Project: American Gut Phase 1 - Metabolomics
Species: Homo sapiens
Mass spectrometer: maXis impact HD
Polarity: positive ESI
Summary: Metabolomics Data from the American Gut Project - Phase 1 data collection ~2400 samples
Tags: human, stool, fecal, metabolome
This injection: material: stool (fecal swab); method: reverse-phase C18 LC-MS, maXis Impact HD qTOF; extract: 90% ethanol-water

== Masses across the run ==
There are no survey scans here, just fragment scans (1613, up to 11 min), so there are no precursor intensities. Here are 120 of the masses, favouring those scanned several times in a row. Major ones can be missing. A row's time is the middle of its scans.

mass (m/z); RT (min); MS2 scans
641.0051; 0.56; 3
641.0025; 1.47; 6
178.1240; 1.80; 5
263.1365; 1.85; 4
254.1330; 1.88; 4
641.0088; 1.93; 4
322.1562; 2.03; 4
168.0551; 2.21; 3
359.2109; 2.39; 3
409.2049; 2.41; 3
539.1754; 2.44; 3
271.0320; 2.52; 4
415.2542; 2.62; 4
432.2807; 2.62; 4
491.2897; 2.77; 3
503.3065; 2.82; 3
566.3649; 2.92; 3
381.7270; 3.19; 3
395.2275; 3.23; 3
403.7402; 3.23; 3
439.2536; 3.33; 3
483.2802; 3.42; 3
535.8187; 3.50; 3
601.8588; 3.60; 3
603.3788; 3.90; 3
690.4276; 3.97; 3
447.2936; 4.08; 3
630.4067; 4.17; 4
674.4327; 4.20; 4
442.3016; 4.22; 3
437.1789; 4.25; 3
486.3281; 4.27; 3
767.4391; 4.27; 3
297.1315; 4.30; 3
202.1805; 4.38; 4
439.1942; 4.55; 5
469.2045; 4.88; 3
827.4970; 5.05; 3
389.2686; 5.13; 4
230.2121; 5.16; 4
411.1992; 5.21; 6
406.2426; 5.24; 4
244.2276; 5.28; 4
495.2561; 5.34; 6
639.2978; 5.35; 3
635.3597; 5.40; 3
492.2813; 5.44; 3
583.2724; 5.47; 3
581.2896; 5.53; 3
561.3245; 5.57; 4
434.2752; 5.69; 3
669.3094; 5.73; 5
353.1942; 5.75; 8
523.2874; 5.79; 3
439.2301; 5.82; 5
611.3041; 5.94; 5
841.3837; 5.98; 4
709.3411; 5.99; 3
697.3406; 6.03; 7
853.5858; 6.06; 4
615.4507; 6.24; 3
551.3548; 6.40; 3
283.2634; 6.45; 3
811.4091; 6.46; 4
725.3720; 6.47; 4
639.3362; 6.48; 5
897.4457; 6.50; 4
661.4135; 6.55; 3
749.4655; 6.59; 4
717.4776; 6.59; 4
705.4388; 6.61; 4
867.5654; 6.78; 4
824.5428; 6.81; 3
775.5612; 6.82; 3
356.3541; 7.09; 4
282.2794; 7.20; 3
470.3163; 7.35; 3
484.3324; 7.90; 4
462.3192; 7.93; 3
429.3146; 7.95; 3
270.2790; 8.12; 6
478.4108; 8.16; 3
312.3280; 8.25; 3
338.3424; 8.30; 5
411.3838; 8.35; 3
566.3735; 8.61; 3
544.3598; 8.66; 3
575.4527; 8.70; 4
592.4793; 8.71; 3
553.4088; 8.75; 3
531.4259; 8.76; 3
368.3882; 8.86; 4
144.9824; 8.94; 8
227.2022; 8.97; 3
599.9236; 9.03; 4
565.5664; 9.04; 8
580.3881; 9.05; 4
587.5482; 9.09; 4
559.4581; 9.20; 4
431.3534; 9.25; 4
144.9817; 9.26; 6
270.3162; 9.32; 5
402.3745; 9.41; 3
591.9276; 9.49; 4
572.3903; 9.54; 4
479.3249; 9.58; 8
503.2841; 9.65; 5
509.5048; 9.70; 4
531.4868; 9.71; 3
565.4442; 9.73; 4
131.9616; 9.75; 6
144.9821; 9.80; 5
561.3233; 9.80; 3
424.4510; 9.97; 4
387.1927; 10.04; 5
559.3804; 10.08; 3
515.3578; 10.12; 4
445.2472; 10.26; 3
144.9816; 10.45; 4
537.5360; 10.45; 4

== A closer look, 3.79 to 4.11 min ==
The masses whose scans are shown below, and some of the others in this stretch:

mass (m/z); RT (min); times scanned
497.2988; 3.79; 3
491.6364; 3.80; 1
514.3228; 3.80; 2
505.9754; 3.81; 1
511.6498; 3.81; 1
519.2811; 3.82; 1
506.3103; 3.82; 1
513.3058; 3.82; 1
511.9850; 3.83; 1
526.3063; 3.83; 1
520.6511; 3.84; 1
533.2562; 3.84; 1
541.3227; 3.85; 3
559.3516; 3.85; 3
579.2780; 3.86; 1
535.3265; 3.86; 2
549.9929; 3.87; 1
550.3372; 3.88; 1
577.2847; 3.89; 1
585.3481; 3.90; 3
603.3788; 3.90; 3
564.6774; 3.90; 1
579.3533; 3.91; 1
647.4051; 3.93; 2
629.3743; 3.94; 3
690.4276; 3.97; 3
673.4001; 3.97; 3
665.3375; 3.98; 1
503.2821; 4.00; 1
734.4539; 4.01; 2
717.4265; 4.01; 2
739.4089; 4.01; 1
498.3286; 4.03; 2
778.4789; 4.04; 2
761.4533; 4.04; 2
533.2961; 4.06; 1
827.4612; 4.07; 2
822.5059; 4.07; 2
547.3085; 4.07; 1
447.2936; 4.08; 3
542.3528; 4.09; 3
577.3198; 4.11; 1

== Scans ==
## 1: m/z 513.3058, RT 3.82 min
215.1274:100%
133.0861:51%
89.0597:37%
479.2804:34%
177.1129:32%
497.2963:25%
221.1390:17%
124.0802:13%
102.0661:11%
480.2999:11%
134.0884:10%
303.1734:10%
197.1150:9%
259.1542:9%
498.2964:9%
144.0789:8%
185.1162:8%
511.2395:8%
Small ions: 89.0597 C4H9O2+. Possible markers: 89.0597 (polyethylene glycol unit). Formula: undetermined. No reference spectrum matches.

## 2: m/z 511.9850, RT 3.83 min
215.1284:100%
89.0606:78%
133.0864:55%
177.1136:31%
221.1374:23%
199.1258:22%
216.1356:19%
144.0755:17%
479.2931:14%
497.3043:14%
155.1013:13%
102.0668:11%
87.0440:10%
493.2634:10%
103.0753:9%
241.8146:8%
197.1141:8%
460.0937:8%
Small ions: 87.0440 C4H7O2+. Formula: undetermined. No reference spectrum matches.

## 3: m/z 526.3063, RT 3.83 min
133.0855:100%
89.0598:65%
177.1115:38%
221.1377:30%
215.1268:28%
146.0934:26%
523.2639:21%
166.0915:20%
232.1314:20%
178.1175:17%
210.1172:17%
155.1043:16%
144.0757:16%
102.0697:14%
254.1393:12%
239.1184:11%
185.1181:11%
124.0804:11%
Small ions: 144.0757 C5H10N3O2+, 89.0598 C4H9O2+. Possible markers: 89.0598 (polyethylene glycol unit). Formula: undetermined. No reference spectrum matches.

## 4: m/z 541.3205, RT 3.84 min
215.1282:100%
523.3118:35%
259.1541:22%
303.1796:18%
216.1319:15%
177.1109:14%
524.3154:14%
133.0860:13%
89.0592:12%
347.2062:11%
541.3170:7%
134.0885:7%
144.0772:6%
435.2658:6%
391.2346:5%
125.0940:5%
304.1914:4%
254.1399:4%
Best ion formula, uncertain: C25H49O12+.
Structure candidates for C25H48O12 [M+H]+, most likely first:
  O=C(O)CCCCCCCC(=O)OCCOCCOCCOCCOCCOCCOCCOCCO (in silico) (17%)
  other (83%)
Peaks:
  541.3170 = C25H49O12+ precursor
  523.3118 = C25H47O11+
  347.2062 = C17H31O7+
  303.1796 = C15H27O6+
  259.1541 = C13H23O5+
  215.1282 = C11H19O4+
  177.1109 = C8H17O4+
  89.0592 = C4H9O2+

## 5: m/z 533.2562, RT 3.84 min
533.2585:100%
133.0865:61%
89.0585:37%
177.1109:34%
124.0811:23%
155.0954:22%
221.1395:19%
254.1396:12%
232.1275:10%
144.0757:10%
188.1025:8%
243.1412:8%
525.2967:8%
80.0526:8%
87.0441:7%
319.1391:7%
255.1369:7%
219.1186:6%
Small ions: 144.0757 C5H10N3O2+, 87.0441 C4H7O2+. Formula: undetermined. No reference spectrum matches.

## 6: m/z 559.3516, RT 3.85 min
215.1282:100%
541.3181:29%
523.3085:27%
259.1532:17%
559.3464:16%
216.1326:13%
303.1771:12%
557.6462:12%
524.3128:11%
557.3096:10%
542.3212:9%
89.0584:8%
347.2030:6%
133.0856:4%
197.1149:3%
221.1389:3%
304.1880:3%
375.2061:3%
Formula candidates: C27H51N4O6S+ 0.12. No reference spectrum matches.

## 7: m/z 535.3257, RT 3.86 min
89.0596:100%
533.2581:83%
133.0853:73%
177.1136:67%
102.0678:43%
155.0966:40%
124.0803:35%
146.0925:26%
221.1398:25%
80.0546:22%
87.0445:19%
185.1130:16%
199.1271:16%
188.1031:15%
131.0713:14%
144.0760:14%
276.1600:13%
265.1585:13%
Best ion formula, uncertain: C30H47O8+. A better scan would help confirm this.

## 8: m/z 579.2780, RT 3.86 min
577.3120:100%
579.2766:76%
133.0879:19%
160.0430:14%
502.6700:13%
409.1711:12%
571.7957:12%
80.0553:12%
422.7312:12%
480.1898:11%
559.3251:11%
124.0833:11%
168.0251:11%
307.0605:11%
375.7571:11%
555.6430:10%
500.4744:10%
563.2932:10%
Best ion formula, uncertain: C25H48KO12+. This ion alone may not settle the call. Much of the strong signal is not assigned to this ion.

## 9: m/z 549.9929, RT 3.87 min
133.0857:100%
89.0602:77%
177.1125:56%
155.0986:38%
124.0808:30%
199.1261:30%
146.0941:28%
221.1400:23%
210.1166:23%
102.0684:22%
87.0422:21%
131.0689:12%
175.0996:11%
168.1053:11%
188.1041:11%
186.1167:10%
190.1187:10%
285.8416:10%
Small ions: 89.0602 C4H9O2+. Possible markers: 89.0602 (polyethylene glycol unit). Formula: undetermined. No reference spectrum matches.

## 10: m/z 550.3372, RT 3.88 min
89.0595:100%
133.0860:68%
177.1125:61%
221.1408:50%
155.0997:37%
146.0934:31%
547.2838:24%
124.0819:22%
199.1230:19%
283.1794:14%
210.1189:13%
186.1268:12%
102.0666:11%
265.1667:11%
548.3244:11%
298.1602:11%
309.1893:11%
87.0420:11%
Small ions: 89.0595 C4H9O2+. Possible markers: 89.0595 (polyethylene glycol unit). Formula: undetermined. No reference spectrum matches.

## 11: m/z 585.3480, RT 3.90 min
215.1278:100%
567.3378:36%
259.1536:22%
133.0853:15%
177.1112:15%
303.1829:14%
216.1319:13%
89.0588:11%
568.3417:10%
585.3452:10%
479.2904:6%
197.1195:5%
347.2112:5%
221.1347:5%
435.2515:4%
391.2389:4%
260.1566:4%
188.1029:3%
Likely formula C27H52O13 ([M+H]+, ion C27H53O13+).
Structure candidates for C27H52O13 [M+H]+, most likely first:
  O=C(O)CCCCCCCC(=O)OCCOCCOCCOCCOCCOCCOCCOCCOCCO (in silico) (17%)
  O=C(CCCCCCCC(=O)OCCOCCOCCOCCOCCO)OCCOCCOCCOCCO (in silico) (4%)
  other (79%)
Peaks:
  585.3452 = C27H53O13+ precursor
  567.3378 = C27H51O12+
  259.1536 = C13H23O5+
  215.1278 = C11H19O4+
  177.1112 = C8H17O4+
  89.0588 = C4H9O2+

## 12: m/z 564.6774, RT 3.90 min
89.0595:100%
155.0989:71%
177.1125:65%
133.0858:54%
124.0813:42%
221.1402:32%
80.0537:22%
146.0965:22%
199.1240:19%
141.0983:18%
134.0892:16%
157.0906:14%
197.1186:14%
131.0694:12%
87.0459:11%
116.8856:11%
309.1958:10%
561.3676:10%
Small ions: 146.0965 C10H12N+, 89.0595 C4H9O2+. Possible markers: 89.0595 (polyethylene glycol unit). Formula: undetermined. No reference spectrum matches.

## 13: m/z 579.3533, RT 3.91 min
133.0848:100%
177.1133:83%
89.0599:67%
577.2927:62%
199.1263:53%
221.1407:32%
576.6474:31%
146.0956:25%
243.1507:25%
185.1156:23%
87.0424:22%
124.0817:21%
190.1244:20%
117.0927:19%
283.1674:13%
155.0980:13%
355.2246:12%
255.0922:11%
Best ion formula, uncertain: C32H51O9+. A better scan would help confirm this. Much of the strong signal is not assigned to this ion.

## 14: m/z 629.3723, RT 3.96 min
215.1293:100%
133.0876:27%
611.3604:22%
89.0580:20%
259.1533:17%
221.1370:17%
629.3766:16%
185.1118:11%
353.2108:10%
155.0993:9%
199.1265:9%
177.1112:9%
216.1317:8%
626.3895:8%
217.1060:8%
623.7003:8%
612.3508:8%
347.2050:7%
Best ion formula, uncertain: C29H57O14+. A better scan would help confirm this.

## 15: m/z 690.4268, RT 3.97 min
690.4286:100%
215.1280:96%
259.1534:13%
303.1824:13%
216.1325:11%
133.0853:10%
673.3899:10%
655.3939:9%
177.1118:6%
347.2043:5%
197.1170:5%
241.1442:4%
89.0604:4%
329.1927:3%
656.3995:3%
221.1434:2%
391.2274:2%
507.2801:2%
Likely formula C31H60O15 ([M+NH4]+, ion C31H64NO15+).
Structure candidates for C31H60O15 [M+NH4]+, most likely first:
  O=C(O)CCCCCCCC(=O)OCCOCCOCCOCCOCCOCCOCCOCCOCCOCCOCCO (in silico) (19%)
  other (81%)
Peaks:
  690.4286 = C31H64NO15+ precursor
  347.2043 = C17H31O7+
  303.1824 = C18H25NO3+•
  259.1534 = C13H23O5+
  241.1442 = C13H21O4+
  215.1280 = C11H19O4+
  197.1170 = C11H17O3+
  177.1118 = C8H17O4+
  89.0604 = C4H9O2+

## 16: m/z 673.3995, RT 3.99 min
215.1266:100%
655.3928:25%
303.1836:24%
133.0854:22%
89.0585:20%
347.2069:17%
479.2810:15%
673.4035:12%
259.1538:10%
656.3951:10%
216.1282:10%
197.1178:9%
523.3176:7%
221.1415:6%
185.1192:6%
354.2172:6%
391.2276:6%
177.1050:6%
Appears at about the same time as scan 15, and the two masses fit one molecule, C31H60O15, as [M+NH4]+ there and [M+H]+ here. The ion is then C31H61O15+.
Structure candidates for C31H60O15 [M+H]+, most likely first:
  O=C(O)CCCCCCCC(=O)OCCOCCOCCOCCOCCOCCOCCOCCOCCOCCOCCO (in silico) (22%)
  other (78%)
Peaks:
  673.4035 = C31H61O15+ precursor
  655.3928 = C31H59O14+
  347.2069 = C17H31O7+
  259.1538 = C13H23O5+
  215.1266 = C11H19O4+
  197.1178 = C11H17O3+
  89.0585 = C4H9O2+

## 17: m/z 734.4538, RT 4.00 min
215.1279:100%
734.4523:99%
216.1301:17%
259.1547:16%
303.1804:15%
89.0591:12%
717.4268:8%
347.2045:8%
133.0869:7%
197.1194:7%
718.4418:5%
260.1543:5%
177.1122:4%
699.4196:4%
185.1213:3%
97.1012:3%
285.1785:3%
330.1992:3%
Likely formula C33H64O16 ([M+NH4]+, ion C33H68NO16+).
Peaks:
  734.4523 = C33H68NO16+ precursor
  717.4268 = C33H65O16+
  347.2045 = C17H31O7+
  303.1804 = C15H27O6+
  259.1547 = C13H23O5+
  215.1279 = C11H19O4+
  177.1122 = C8H17O4+
  89.0591 = C4H9O2+

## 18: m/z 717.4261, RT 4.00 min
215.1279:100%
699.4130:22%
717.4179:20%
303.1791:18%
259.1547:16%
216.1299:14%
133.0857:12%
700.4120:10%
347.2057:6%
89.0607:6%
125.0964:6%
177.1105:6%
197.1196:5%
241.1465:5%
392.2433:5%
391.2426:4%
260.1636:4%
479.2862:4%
Comes out with scan 17, and together they fit one molecule, C33H64O16, as [M+NH4]+ there and [M+H]+ here. The ion is then C33H65O16+.
Structure candidates for C33H64O16 [M+H]+, most likely first:
  O=C(O)CCCCCCCC(=O)OCCOCCOCCOCCOCCOCCOCCOCCOCCOCCOCCOCCO (in silico) (21%)
  other (79%)
Peaks:
  717.4179 = C33H65O16+ precursor
  699.4130 = C33H63O15+
  347.2057 = C17H31O7+
  303.1791 = C15H27O6+
  259.1547 = C13H23O5+
  215.1279 = C11H19O4+
  125.0964 = C8H13O+

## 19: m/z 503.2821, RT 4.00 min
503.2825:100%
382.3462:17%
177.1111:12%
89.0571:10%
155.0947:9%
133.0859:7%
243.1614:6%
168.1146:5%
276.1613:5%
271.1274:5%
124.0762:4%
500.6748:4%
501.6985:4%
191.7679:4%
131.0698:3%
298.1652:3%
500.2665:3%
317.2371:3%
Best ion formula, uncertain: C23H44NaO10+. This ion alone may not settle the call.

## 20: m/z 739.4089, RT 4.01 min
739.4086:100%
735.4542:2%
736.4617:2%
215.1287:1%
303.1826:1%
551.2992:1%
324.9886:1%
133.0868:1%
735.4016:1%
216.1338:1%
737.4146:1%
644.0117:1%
Elutes with scan 17, and together they fit one molecule, C33H64O16, as [M+NH4]+ there and [M+Na]+ here. The ion is then C33H64NaO16+.

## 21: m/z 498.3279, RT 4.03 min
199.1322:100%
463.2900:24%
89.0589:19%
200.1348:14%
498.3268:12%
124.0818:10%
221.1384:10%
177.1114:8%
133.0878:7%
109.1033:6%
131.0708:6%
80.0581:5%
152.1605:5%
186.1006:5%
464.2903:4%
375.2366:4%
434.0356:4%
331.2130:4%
Best ion formula, uncertain: C23H48NO10+.
Peaks:
  498.3268 = C23H48NO10+ precursor
  463.2900 = C23H43O9+
  221.1384 = C10H21O5+
  199.1322 = C11H19O3+
  177.1114 = C8H17O4+
  131.0708 = C6H11O3+
  89.0589 = C4H9O2+

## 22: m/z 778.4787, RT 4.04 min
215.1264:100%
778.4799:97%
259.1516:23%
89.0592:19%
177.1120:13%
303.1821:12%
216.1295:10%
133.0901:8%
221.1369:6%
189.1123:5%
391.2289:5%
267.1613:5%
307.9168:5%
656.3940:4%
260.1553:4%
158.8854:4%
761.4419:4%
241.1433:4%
Likely formula C35H68O17 ([M+NH4]+, ion C35H72NO17+). A better scan would help confirm this.
Structure candidates for C35H68O17 [M+NH4]+, most likely first:
  O=C(O)CCCCCCCC(=O)OCCOCCOCCOCCOCCOCCOCCOCCOCCOCCOCCOCCOCCO (in silico) (18%)
  other (82%)
Peaks:
  778.4799 = C35H72NO17+ precursor
  303.1821 = C18H25NO3+•
  221.1369 = C10H21O5+
  215.1264 = C11H19O4+
  189.1123 = C9H17O4+
  177.1120 = C8H17O4+
  89.0592 = C4H9O2+

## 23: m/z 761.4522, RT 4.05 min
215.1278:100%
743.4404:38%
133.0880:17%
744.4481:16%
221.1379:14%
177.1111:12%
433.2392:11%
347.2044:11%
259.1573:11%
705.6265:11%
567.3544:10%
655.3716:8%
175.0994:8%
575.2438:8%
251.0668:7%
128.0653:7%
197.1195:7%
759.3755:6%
Appears at about the same time as scan 22, and the two masses fit one molecule, C35H68O17, as [M+NH4]+ there and [M+H]+ here. So this ion is probably C35H69O17+.
Structure candidates for C35H68O17 [M+H]+, most likely first:
  O=C(O)CCCCCCCC(=O)OCCOCCOCCOCCOCCOCCOCCOCCOCCOCCOCCOCCOCCO (in silico) (15%)
  other (85%)
Peaks:
  743.4404 = C35H67O16+
  347.2044 = C17H31O7+
  221.1379 = C10H21O5+
  215.1278 = C11H19O4+
  177.1111 = C8H17O4+

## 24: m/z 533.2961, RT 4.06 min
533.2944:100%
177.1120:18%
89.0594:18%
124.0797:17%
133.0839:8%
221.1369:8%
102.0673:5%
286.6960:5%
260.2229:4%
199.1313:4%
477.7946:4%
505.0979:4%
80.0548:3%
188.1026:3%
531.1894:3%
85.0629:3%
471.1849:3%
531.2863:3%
Best ion formula, uncertain: C26H45O11+. A better scan would help confirm this.

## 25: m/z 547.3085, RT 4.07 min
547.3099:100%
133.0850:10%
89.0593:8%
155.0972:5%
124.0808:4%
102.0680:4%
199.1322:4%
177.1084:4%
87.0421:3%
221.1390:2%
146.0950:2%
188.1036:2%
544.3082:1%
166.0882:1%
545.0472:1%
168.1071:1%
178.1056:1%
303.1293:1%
Best ion formula, uncertain: C27H47O11+. A better scan would help confirm this.
Peaks:
  547.3099 = C27H47O11+ precursor
  303.1293 = C10H23O10+
  221.1390 = C10H21O5+
  199.1322 = C11H19O3+
  89.0593 = C4H9O2+

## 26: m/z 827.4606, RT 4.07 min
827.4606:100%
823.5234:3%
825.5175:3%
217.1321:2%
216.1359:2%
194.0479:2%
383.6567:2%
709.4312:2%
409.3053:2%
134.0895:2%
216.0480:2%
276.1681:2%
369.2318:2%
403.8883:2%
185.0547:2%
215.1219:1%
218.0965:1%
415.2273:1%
Composition C37H72NaO18+; not identified further. This ion alone may not settle the call.

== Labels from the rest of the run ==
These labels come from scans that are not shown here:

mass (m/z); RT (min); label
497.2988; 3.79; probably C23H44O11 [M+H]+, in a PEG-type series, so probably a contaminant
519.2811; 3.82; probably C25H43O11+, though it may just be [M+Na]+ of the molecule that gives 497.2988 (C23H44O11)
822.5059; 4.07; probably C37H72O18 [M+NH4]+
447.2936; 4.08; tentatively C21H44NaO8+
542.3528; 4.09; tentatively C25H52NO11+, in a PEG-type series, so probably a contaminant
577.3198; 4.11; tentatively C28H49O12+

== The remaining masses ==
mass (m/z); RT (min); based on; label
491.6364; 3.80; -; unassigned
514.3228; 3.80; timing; probably [M+NH4]+ of the molecule that gives 497.2988 (C23H44O11), in a PEG-type series, so probably a contaminant
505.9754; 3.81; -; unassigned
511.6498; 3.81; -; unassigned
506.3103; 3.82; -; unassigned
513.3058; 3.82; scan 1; unassigned
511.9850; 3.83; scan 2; unassigned
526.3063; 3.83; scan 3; unassigned
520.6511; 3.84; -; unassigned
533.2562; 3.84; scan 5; unassigned
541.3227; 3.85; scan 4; tentatively C25H49O12+, in a PEG-type series, so probably a contaminant
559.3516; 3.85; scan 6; unassigned
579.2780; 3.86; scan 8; tentatively C25H48KO12+ (the spectrum may be mixed)
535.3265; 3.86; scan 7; tentatively C30H47O8+
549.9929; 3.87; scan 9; unassigned
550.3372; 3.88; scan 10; unassigned
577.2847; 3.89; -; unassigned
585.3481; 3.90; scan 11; probably C27H52O13 [M+H]+, in a PEG-type series, so probably a contaminant
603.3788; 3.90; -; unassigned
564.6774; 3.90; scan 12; unassigned
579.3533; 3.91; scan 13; tentatively C32H51O9+ (the spectrum may be mixed)
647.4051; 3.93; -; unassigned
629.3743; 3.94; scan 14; tentatively C29H57O14+, in a PEG-type series, so probably a contaminant
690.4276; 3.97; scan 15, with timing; probably [M+NH4]+ of the molecule that gives 673.4001 (C31H60O15), in a PEG-type series, so probably a contaminant
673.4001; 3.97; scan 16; probably C31H60O15 [M+H]+, in a PEG-type series, so probably a contaminant
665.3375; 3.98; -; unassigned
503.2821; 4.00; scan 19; tentatively C23H44NaO10+
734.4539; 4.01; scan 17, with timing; probably [M+NH4]+ of the molecule that gives 717.4265 (C33H64O16), in a PEG-type series, so probably a contaminant
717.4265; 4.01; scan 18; probably C33H64O16 [M+H]+, in a PEG-type series, so probably a contaminant
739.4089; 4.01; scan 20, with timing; probably [M+Na]+ of the molecule that gives 717.4265 (C33H64O16), in a PEG-type series, so probably a contaminant
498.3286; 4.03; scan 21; tentatively C23H48NO10+, in a PEG-type series, so probably a contaminant
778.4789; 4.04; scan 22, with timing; probably [M+NH4]+ of the molecule that gives 761.4533 (C35H68O17), in a PEG-type series, so probably a contaminant
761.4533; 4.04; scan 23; probably C35H68O17 [M+H]+, in a PEG-type series, so probably a contaminant
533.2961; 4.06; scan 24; tentatively C26H45O11+
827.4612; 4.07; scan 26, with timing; probably [M+Na]+ of the molecule that gives 822.5059 (C37H72O18)
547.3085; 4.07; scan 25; tentatively C27H47O11+

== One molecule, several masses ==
- At 3.79 min, 2 masses probably come from one molecule, C23H44O11, in a PEG-type series, so probably a contaminant: 497.2988 [M+H]+ and 514.3228 [M+NH4]+.
- At 3.97 min, 2 masses probably come from one molecule, C31H60O15, in a PEG-type series, so probably a contaminant: 673.4001 [M+H]+ and 690.4276 [M+NH4]+.
- At 4.01 min, 3 masses probably come from one molecule, C33H64O16, in a PEG-type series, so probably a contaminant: 717.4265 [M+H]+, 739.4089 [M+Na]+ and 734.4539 [M+NH4]+.
- At 4.04 min, 2 masses probably come from one molecule, C35H68O17, in a PEG-type series, so probably a contaminant: 761.4533 [M+H]+ and 778.4789 [M+NH4]+.
- At 4.07 min, 2 masses probably come from one molecule, C37H72O18: 822.5059 [M+NH4]+ and 827.4612 [M+Na]+.